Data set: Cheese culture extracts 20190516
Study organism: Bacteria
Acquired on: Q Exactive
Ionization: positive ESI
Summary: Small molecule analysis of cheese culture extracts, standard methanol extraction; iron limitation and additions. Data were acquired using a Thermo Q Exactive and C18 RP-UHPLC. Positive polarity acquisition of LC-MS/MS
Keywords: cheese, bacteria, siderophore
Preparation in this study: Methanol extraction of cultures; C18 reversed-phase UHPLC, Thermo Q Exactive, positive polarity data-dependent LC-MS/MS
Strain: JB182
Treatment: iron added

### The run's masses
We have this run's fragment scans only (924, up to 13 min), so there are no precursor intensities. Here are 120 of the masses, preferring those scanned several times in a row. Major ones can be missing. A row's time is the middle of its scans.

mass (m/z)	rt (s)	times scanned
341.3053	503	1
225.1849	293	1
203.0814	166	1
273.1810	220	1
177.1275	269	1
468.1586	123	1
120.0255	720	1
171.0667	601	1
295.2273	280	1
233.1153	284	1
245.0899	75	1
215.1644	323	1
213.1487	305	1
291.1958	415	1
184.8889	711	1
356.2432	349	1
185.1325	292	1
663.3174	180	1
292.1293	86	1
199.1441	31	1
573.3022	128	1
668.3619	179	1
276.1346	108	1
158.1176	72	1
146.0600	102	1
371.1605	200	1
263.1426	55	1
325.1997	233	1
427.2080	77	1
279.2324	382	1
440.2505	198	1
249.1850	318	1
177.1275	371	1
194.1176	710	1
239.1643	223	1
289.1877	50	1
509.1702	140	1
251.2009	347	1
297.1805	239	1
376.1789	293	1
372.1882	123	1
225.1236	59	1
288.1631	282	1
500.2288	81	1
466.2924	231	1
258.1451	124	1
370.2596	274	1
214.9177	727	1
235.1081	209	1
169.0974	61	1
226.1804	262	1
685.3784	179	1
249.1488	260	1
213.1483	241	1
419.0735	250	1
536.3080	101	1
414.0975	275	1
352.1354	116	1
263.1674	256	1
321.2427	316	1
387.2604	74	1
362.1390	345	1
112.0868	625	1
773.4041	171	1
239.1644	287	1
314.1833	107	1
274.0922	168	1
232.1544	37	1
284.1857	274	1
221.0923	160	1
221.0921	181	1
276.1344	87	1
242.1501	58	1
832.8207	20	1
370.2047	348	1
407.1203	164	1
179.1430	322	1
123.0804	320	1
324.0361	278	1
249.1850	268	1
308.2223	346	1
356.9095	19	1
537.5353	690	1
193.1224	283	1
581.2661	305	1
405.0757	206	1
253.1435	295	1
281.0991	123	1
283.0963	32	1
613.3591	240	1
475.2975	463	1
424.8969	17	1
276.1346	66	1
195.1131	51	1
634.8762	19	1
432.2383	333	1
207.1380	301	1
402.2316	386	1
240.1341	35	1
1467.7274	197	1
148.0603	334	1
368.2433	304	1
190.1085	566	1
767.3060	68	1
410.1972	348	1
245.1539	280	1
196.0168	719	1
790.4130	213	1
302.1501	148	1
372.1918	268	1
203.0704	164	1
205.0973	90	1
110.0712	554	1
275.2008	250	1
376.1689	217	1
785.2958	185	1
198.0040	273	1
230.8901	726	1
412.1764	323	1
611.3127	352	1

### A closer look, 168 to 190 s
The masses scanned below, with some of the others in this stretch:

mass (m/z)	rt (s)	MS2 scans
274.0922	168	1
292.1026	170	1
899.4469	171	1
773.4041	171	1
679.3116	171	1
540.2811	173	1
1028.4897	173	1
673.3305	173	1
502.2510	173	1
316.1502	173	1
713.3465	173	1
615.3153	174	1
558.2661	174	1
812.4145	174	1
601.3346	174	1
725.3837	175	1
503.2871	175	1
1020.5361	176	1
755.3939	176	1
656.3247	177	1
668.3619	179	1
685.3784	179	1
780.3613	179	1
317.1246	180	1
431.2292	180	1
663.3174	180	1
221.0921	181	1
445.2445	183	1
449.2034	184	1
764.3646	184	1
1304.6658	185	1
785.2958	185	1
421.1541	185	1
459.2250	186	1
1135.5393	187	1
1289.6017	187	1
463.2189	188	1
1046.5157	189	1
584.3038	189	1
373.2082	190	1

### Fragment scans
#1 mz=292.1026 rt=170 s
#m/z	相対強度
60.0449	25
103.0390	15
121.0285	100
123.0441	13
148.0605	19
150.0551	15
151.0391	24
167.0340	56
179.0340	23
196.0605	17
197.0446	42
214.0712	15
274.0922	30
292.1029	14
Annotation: The ion is C11H18NO8+. (p = 1.00). Likely class: Organooxygen compounds.
Peaks:
60.0449: C2H6NO+
103.0390: C4H7O3+
121.0285: C7H5O2+
123.0441: C7H7O2+
148.0605: C5H10NO4+
150.0551: C8H8NO2+
151.0391: C8H7O3+
167.0340: C8H7O4+
179.0340: C9H7O4+
196.0605: C9H10NO4+
197.0446: C9H9O5+
214.0712: C9H12NO5+ (loss of C2H6O3)
274.0922: C11H16NO7+ (loss of H2O)
292.1029: C11H18NO8+ precursor

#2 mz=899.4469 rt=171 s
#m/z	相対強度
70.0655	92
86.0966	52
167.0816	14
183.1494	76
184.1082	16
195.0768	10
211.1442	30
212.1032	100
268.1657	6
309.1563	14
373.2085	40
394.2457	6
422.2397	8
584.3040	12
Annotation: Tentative composition C38H63N10O15+. (p = 0.69).
Peaks:
70.0655: C4H8N+
86.0966: C5H12N+
167.0816: C8H11N2O2+
183.1494: C10H19N2O+
184.1082: C8H14N3O2+
195.0768: C9H11N2O3+
211.1442: C11H19N2O2+
212.1032: C9H14N3O3+
268.1657: C13H22N3O3+

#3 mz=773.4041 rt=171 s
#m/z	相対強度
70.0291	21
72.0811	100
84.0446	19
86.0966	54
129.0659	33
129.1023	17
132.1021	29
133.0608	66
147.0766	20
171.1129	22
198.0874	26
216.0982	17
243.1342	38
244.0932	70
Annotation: Ion C33H57N8O13+, likely [M+H]+ of C33H56N8O13; structure open. (p = 0.92).
Peaks:
70.0291: C3H4NO+
72.0811: C4H10N+
84.0446: C4H6NO+
86.0966: C5H12N+
129.0659: C5H9N2O2+
129.1023: C6H13N2O+
132.1021: C6H14NO2+
133.0608: C4H9N2O3+
147.0766: C5H11N2O3+
171.1129: C8H15N2O2+
198.0874: C8H12N3O3+
216.0982: C8H14N3O4+
243.1342: C11H19N2O4+
244.0932: C9H14N3O5+

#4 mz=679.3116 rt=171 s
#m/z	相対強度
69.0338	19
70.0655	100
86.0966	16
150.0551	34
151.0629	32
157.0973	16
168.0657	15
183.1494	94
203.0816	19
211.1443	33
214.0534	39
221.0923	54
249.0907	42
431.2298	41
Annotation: Ion C31H47N6O9S+, likely [M+H]+ of C31H46N6O9S; structure open. (p = 0.81). Likely class: Polypeptides.
Peaks:
69.0338: C4H5O+
70.0655: C4H8N+
86.0966: C5H12N+
150.0551: C8H8NO2+
151.0629: C8H9NO2+•
157.0973: C7H13N2O2+
168.0657: C8H10NO3+
183.1494: C10H19N2O+
203.0816: C11H11N2O2+
211.1443: C11H19N2O2+
214.0534: C9H12NO3S+
221.0923: C11H13N2O3+

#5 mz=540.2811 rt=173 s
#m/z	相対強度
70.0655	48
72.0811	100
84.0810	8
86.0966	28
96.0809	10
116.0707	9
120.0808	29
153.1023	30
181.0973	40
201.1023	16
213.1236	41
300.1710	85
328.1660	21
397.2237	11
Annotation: Tentative composition C28H38N5O6+. (p = 0.89).
Peaks:
70.0655: C4H8N+
72.0811: C4H10N+
84.0810: C5H10N+
86.0966: C5H12N+
96.0809: C6H10N+
116.0707: C5H10NO2+
120.0808: C8H10N+
153.1023: C8H13N2O+
181.0973: C9H13N2O2+
201.1023: C12H13N2O+
213.1236: C10H17N2O3+
300.1710: C17H22N3O2+
328.1660: C18H22N3O3+
397.2237: C22H29N4O3+

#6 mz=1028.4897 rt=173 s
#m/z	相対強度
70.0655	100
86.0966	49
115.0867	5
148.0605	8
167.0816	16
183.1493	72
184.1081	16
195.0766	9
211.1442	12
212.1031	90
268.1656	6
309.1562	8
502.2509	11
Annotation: By mass alone: 167.0816 C8H11N2O2+, 148.0605 C5H10NO4+, 86.0966 C5H12N+, 70.0655 C4H8N+.

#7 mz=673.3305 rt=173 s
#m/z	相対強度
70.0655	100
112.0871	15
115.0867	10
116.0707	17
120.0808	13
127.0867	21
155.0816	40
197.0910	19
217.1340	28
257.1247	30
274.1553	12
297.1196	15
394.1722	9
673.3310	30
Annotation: By mass alone: 155.0816 C7H11N2O2+, 127.0867 C6H11N2O+, 120.0808 C8H10N+, 116.0707 C5H10NO2+, 115.0867 C5H11N2O+, 112.0871 C5H10N3+, 70.0655 C4H8N+.

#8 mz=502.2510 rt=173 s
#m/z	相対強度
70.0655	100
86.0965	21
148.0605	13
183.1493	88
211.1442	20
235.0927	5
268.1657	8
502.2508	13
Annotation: Ion C21H36N5O9+, likely [M+H]+ of C21H35N5O9; structure open. (p = 1.00). Likely class: Polypeptides.
Peaks:
70.0655: C4H8N+
86.0965: C5H12N+
148.0605: C5H10NO4+
183.1493: C10H19N2O+
211.1442: C11H19N2O2+
235.0927: C8H15N2O6+
268.1657: C13H22N3O3+
502.2508: C21H36N5O9+ precursor
Ranked candidates for C21H35N5O9 [M+H]+:
CCC(C)C(NC(=O)C1CCCN1)C(=O)NCC(=O)NC(CO)C(=O)NC(CCC(=O)O)C(=O)O (in silico) 7%
CC(C)CC(NC(=O)C1CCCN1)C(=O)NCC(=O)NC(CO)C(=O)NC(CCC(=O)O)C(=O)O (in silico) 3%
none of these 90%

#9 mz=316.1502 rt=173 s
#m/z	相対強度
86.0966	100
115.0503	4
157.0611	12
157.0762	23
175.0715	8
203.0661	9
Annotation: Tentative composition C13H22N3O6+. (p = 0.51).
Peaks:
86.0966: C5H12N+
115.0503: C4H7N2O2+
157.0611: C6H9N2O3+
157.0762: C10H9N2+
175.0715: C6H11N2O4+
203.0661: C7H11N2O5+

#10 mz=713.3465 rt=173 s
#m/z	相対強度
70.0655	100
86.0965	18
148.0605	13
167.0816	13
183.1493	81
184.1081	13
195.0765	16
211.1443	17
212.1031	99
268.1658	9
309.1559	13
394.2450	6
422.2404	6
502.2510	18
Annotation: Ion C30H49N8O12+, likely [M+H]+ of C30H48N8O12; structure open. (p = 0.97).
Peaks:
70.0655: C4H8N+
86.0965: C5H12N+
148.0605: C5H10NO4+
167.0816: C8H11N2O2+
183.1493: C10H19N2O+
184.1081: C8H14N3O2+
195.0765: C9H11N2O3+
211.1443: C11H19N2O2+
212.1031: C9H14N3O3+
268.1658: C13H22N3O3+
309.1559: C14H21N4O4+
422.2404: C20H32N5O5+
502.2510: C21H36N5O9+

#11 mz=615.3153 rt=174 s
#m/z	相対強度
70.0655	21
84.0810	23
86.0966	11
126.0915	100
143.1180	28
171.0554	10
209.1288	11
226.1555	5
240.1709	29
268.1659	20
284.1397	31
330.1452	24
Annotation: Tentative composition C33H44N4NaO6+. This spectrum alone may not be enough to confirm it. (p = 0.65).
Peaks:
70.0655: C4H8N+
84.0810: C5H10N+
86.0966: C5H12N+
126.0915: C7H12NO+
143.1180: C7H15N2O+
171.0554: C10H7N2O+
209.1288: C11H17N2O2+
226.1555: C11H20N3O2+
240.1709: C12H22N3O2+
268.1659: C13H22N3O3+
284.1397: C16H18N3O2+
330.1452: C17H20N3O4+
Ranked candidates for C33H44N4O6 [M+Na]+:
Urobilinogen, CCC1=C(C)C(Cc2[nH]c(Cc3[nH]c(CC4NC(=O)C(C)=C4CC)c(C)c3CCC(=O)O)c(CCC(=O)O)c2C)NC1=O 35%
CCC1=C(C)C(Cc2[nH]c(Cc3[nH]c(CC4NC(=O)C(CC)=C4C)c(C)c3CCC(=O)O)c(CCC(=O)O)c2C)NC1=O 6%
none of these 59%

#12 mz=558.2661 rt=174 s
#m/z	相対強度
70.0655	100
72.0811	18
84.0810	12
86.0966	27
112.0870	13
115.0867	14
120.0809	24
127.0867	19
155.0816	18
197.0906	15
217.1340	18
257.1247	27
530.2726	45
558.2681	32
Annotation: Losses from the precursor: CO to 530.2726. By mass alone: 155.0816 C7H11N2O2+, 127.0867 C6H11N2O+, 120.0809 C8H10N+, 115.0867 C5H11N2O+, 112.0870 C5H10N3+, 86.0966 C5H12N+, 84.0810 C5H10N+, 72.0811 C4H10N+, 70.0655 C4H8N+.

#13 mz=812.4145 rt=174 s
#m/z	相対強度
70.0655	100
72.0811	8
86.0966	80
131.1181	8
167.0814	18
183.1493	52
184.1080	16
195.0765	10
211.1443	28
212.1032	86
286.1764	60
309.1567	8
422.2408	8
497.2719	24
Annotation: The ion is C35H58N9O13+. (p = 0.94).
Peaks:
70.0655: C4H8N+
72.0811: C4H10N+
86.0966: C5H12N+
131.1181: C6H15N2O+
167.0814: C8H11N2O2+
183.1493: C10H19N2O+
184.1080: C8H14N3O2+
195.0765: C9H11N2O3+
211.1443: C11H19N2O2+
212.1032: C9H14N3O3+
286.1764: C13H24N3O4+

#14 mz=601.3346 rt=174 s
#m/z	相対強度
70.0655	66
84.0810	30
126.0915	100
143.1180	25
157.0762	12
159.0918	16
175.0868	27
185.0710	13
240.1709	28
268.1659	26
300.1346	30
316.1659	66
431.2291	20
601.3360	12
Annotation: Ranked ion formulas (unconfirmed): C30H45N6O7+, score 0.44. By mass alone: 159.0918 C10H11N2+, 157.0762 C10H9N2+, 143.1180 C7H15N2O+, 126.0915 C7H12NO+, 84.0810 C5H10N+, 70.0655 C4H8N+.

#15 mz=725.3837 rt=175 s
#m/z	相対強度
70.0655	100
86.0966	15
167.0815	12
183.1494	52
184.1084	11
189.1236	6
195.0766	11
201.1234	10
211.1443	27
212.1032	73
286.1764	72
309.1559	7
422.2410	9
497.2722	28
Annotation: Tentative composition C32H53N8O11+. (p = 0.79).
Peaks:
70.0655: C4H8N+
86.0966: C5H12N+
167.0815: C8H11N2O2+
183.1494: C10H19N2O+
184.1084: C8H14N3O2+
189.1236: C8H17N2O3+
195.0766: C9H11N2O3+
201.1234: C9H17N2O3+
211.1443: C11H19N2O2+
212.1032: C9H14N3O3+
286.1764: C13H24N3O4+
309.1559: C14H21N4O4+
422.2410: C20H32N5O5+

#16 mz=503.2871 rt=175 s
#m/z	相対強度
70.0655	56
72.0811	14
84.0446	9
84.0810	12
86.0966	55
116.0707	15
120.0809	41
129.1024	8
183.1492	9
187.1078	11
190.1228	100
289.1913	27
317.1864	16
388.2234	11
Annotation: Tentatively Probestin, CC(C)CC(NC(=O)C(O)C(N)Cc1ccccc1)C(=O)N1CCCC1C(=O)N1CCCC1C(=O)O or a related isomer (C26H38N4O6, [M+H]+). (p = 0.68).
Peaks:
70.0655: C4H8N+
72.0811: C4H10N+
84.0446: C4H6NO+
84.0810: C5H10N+
86.0966: C5H12N+
116.0707: C5H10NO2+
120.0809: C8H10N+
129.1024: C6H13N2O+
183.1492: C10H19N2O+
187.1078: C8H15N2O3+
190.1228: C12H16NO+
289.1913: C17H25N2O2+
317.1864: C18H25N2O3+
388.2234: C21H30N3O4+

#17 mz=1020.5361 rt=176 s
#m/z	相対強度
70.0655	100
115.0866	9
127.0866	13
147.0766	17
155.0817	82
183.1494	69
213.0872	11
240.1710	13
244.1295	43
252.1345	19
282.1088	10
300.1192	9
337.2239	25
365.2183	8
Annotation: By mass alone: 155.0817 C7H11N2O2+, 147.0766 C5H11N2O3+, 127.0866 C6H11N2O+, 115.0866 C5H11N2O+, 70.0655 C4H8N+.

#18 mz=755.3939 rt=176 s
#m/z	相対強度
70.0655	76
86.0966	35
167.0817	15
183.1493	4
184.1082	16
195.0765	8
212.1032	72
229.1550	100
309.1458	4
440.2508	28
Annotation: Ion C33H55N8O12+, likely [M+H]+ of C33H54N8O12; structure open. (p = 0.95).
Peaks:
70.0655: C4H8N+
86.0966: C5H12N+
167.0817: C8H11N2O2+
183.1493: C10H19N2O+
184.1082: C8H14N3O2+
195.0765: C9H11N2O3+
212.1032: C9H14N3O3+
229.1550: C11H21N2O3+

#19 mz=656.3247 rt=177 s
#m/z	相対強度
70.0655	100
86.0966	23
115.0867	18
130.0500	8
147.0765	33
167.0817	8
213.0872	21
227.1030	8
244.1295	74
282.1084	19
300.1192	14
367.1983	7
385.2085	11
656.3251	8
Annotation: Ion C28H46N7O11+, likely [M+H]+ of C28H45N7O11; structure open. (p = 0.99). Likely class: Polypeptides.
Peaks:
70.0655: C4H8N+
86.0966: C5H12N+
115.0867: C5H11N2O+
130.0500: C5H8NO3+
147.0765: C5H11N2O3+
167.0817: C8H11N2O2+
213.0872: C9H13N2O4+
227.1030: C10H15N2O4+
244.1295: C10H18N3O4+
282.1084: C12H16N3O5+
300.1192: C12H18N3O6+
367.1983: C17H27N4O5+
656.3251: C28H46N7O11+ precursor

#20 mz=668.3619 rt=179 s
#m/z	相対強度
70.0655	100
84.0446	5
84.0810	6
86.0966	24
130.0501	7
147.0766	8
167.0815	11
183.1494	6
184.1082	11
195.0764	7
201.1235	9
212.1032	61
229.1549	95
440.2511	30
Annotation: Ion C30H50N7O10+, likely [M+H]+ of C30H49N7O10; structure open. (p = 0.98).
Peaks:
70.0655: C4H8N+
84.0446: C4H6NO+
84.0810: C5H10N+
86.0966: C5H12N+
130.0501: C5H8NO3+
147.0766: C5H11N2O3+
167.0815: C8H11N2O2+
183.1494: C10H19N2O+
184.1082: C8H14N3O2+
195.0764: C9H11N2O3+
201.1235: C9H17N2O3+
212.1032: C9H14N3O3+
229.1549: C11H21N2O3+
440.2511: C20H34N5O6+

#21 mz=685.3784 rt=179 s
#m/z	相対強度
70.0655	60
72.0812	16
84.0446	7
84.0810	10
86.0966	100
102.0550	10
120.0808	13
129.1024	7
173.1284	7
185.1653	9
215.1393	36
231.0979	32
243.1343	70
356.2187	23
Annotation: Ion C31H53N6O11+, likely [M+H]+ of C31H52N6O11; structure open. (p = 0.84).
Peaks:
70.0655: C4H8N+
72.0812: C4H10N+
84.0446: C4H6NO+
84.0810: C5H10N+
86.0966: C5H12N+
102.0550: C4H8NO2+
120.0808: C8H10N+
129.1024: C6H13N2O+
173.1284: C8H17N2O2+
185.1653: C10H21N2O+
215.1393: C10H19N2O3+
231.0979: C9H15N2O5+
243.1343: C11H19N2O4+
356.2187: C17H30N3O5+

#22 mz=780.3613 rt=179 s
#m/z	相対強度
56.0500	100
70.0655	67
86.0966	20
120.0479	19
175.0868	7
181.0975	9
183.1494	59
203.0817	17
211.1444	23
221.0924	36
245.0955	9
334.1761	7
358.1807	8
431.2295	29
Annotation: By mass alone: 86.0966 C5H12N+, 70.0655 C4H8N+, 56.0500 C3H6N+.

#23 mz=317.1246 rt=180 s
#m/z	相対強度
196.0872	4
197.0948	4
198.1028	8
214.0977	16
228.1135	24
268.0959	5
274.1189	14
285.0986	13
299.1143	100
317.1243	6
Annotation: Ion C15H17N4O4+, likely [M+H]+ of C15H16N4O4; structure open. (p = 0.97).
Peaks:
196.0872: C12H10N3+
198.1028: C12H12N3+
214.0977: C12H12N3O+
228.1135: C13H14N3O+ (loss of C2H3NO3)
274.1189: C14H16N3O3+ (loss of HNCO)
285.0986: C14H13N4O3+ (loss of CH4O)
299.1143: C15H15N4O3+ (loss of H2O)
317.1243: C15H17N4O4+ precursor

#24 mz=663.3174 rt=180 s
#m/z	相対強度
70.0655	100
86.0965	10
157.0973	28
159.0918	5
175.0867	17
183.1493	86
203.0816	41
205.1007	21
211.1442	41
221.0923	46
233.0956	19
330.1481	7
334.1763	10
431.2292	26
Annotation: Ion C31H47N6O8S+, likely [M+H]+ of C31H46N6O8S; structure open. (p = 0.97). Likely class: Polypeptides.
Peaks:
70.0655: C4H8N+
86.0965: C5H12N+
157.0973: C7H13N2O2+
159.0918: C10H11N2+
175.0867: C10H11N2O+
183.1493: C10H19N2O+
203.0816: C11H11N2O2+
211.1442: C11H19N2O2+
221.0923: C11H13N2O3+
334.1763: C17H24N3O4+

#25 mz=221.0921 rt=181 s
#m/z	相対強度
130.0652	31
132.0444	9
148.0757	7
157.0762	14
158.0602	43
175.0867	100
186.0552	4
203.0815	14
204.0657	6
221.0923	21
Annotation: The ion is C11H13N2O3+. (p = 1.00). Likely class: Indoles and derivatives.
Peaks:
130.0652: C9H8N+ (loss of C2H5NO3)
132.0444: C8H6NO+ (loss of C3H7NO2)
148.0757: C9H10NO+ (loss of C2H3NO2)
157.0762: C10H9N2+ (loss of CH2O2 + H2O)
158.0602: C10H8NO+ (loss of CH5NO2)
175.0867: C10H11N2O+ (loss of CH2O2)
186.0552: C11H8NO2+ (loss of H2O + NH3)
203.0815: C11H11N2O2+ (loss of H2O)
204.0657: C11H10NO3+ (loss of NH3)
221.0923: C11H13N2O3+ precursor

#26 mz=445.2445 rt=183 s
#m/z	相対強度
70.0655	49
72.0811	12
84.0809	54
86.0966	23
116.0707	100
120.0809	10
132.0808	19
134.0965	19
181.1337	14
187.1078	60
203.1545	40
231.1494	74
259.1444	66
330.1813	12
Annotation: Tentative composition C23H33N4O5+. (p = 0.70).
Peaks:
70.0655: C4H8N+
72.0811: C4H10N+
84.0809: C5H10N+
86.0966: C5H12N+
116.0707: C5H10NO2+
120.0809: C8H10N+
132.0808: C9H10N+
134.0965: C9H12N+
181.1337: C10H17N2O+
187.1078: C8H15N2O3+
203.1545: C13H19N2+
231.1494: C14H19N2O+
259.1444: C15H19N2O2+
330.1813: C18H24N3O3+

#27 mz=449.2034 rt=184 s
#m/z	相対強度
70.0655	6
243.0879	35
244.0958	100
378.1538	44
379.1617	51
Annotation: Ranked ion formulas (unconfirmed): C21H29N4O7+, score 0.46. By mass alone: 70.0655 C4H8N+.

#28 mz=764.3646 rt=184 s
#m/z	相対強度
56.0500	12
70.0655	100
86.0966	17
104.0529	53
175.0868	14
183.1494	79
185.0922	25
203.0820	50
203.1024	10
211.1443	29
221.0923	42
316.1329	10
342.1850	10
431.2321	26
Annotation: By mass alone: 86.0966 C5H12N+, 70.0655 C4H8N+, 56.0500 C3H6N+.

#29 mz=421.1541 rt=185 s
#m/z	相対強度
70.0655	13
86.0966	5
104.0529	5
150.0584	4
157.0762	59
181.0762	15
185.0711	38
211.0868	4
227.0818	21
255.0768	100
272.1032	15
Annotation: Tentative composition C19H25N4O5S+. (p = 0.70).
Peaks:
70.0655: C4H8N+
86.0966: C5H12N+
104.0529: C4H10NS+
150.0584: C5H12NO2S+
157.0762: C10H9N2+
272.1032: C14H14N3O3+

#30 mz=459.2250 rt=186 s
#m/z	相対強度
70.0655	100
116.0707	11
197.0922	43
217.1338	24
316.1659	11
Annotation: Ion C23H31N4O6+, likely [M+H]+ of C23H30N4O6; structure open. (p = 0.99). Likely class: Polypeptides.
Peaks:
70.0655: C4H8N+
116.0707: C5H10NO2+
197.0922: C9H13N2O3+
217.1338: C13H17N2O+
316.1659: C17H22N3O3+
Ranked candidates for C23H30N4O6 [M+H]+:
CC(=O)NCC(=O)N1CCCC1C(=O)NC(Cc1ccccc1)C(=O)N1CCCC1C(=O)O (in silico) 22%
none of these 78%

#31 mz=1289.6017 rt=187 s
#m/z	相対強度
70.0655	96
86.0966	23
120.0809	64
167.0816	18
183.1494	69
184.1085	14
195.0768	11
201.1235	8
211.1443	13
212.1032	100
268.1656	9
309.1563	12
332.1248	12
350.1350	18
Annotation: By mass alone: 167.0816 C8H11N2O2+, 120.0809 C8H10N+, 86.0966 C5H12N+, 70.0655 C4H8N+.

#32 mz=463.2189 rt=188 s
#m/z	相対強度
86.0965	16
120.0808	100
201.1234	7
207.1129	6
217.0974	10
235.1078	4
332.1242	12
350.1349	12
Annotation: Ion C22H31N4O7+, likely [M+H]+ of C22H30N4O7; structure open. (p = 0.97).
Peaks:
86.0965: C5H12N+
120.0808: C8H10N+
201.1234: C9H17N2O3+
207.1129: C11H15N2O2+
217.0974: C12H13N2O2+
235.1078: C12H15N2O3+
332.1242: C16H18N3O5+
350.1349: C16H20N3O6+
Ranked candidates for C22H30N4O7 [M+H]+:
CCC(C)C1NC(=O)C(CC(=O)O)NC(=O)C(CO)NC(=O)C(Cc2ccccc2)NC1=O (in silico) 11%
CCC(C)C1NC(=O)C(Cc2ccccc2)NC(=O)C(CO)NC(=O)C(CC(=O)O)NC1=O (in silico) 9%
none of these 80%

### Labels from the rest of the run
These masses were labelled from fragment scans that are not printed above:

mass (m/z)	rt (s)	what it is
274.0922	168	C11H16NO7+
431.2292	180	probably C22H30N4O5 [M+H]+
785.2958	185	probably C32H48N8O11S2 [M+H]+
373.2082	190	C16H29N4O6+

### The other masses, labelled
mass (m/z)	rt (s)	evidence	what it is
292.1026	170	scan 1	C11H18NO8+
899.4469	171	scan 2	tentatively C38H63N10O15+
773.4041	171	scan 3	probably C33H56N8O13 [M+H]+
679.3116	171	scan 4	probably C31H46N6O9S [M+H]+
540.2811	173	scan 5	tentatively C28H38N5O6+
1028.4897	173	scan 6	unlabelled
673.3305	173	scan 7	unlabelled
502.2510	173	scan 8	probably C21H35N5O9 [M+H]+
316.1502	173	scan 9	tentatively C13H22N3O6+
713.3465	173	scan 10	probably C30H48N8O12 [M+H]+
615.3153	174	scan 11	tentatively C33H44N4NaO6+
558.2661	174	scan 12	unlabelled
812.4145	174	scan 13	C35H58N9O13+
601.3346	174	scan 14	unlabelled
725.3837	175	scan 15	tentatively C32H53N8O11+
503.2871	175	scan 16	tentatively Probestin or an isomer, C26H38N4O6 [M+H]+
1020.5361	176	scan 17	unlabelled
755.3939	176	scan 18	probably C33H54N8O12 [M+H]+
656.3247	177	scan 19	probably C28H45N7O11 [M+H]+
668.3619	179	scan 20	probably C30H49N7O10 [M+H]+
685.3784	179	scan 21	probably C31H52N6O11 [M+H]+
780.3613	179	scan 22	unlabelled
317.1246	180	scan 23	probably C15H16N4O4 [M+H]+
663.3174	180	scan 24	probably C31H46N6O8S [M+H]+
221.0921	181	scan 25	C11H13N2O3+
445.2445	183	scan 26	tentatively C23H33N4O5+
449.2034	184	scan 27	unlabelled
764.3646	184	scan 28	unlabelled
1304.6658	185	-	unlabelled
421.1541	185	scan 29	tentatively C19H25N4O5S+
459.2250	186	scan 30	probably C23H30N4O6 [M+H]+
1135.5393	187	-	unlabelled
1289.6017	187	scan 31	unlabelled
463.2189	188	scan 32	probably C22H30N4O7 [M+H]+
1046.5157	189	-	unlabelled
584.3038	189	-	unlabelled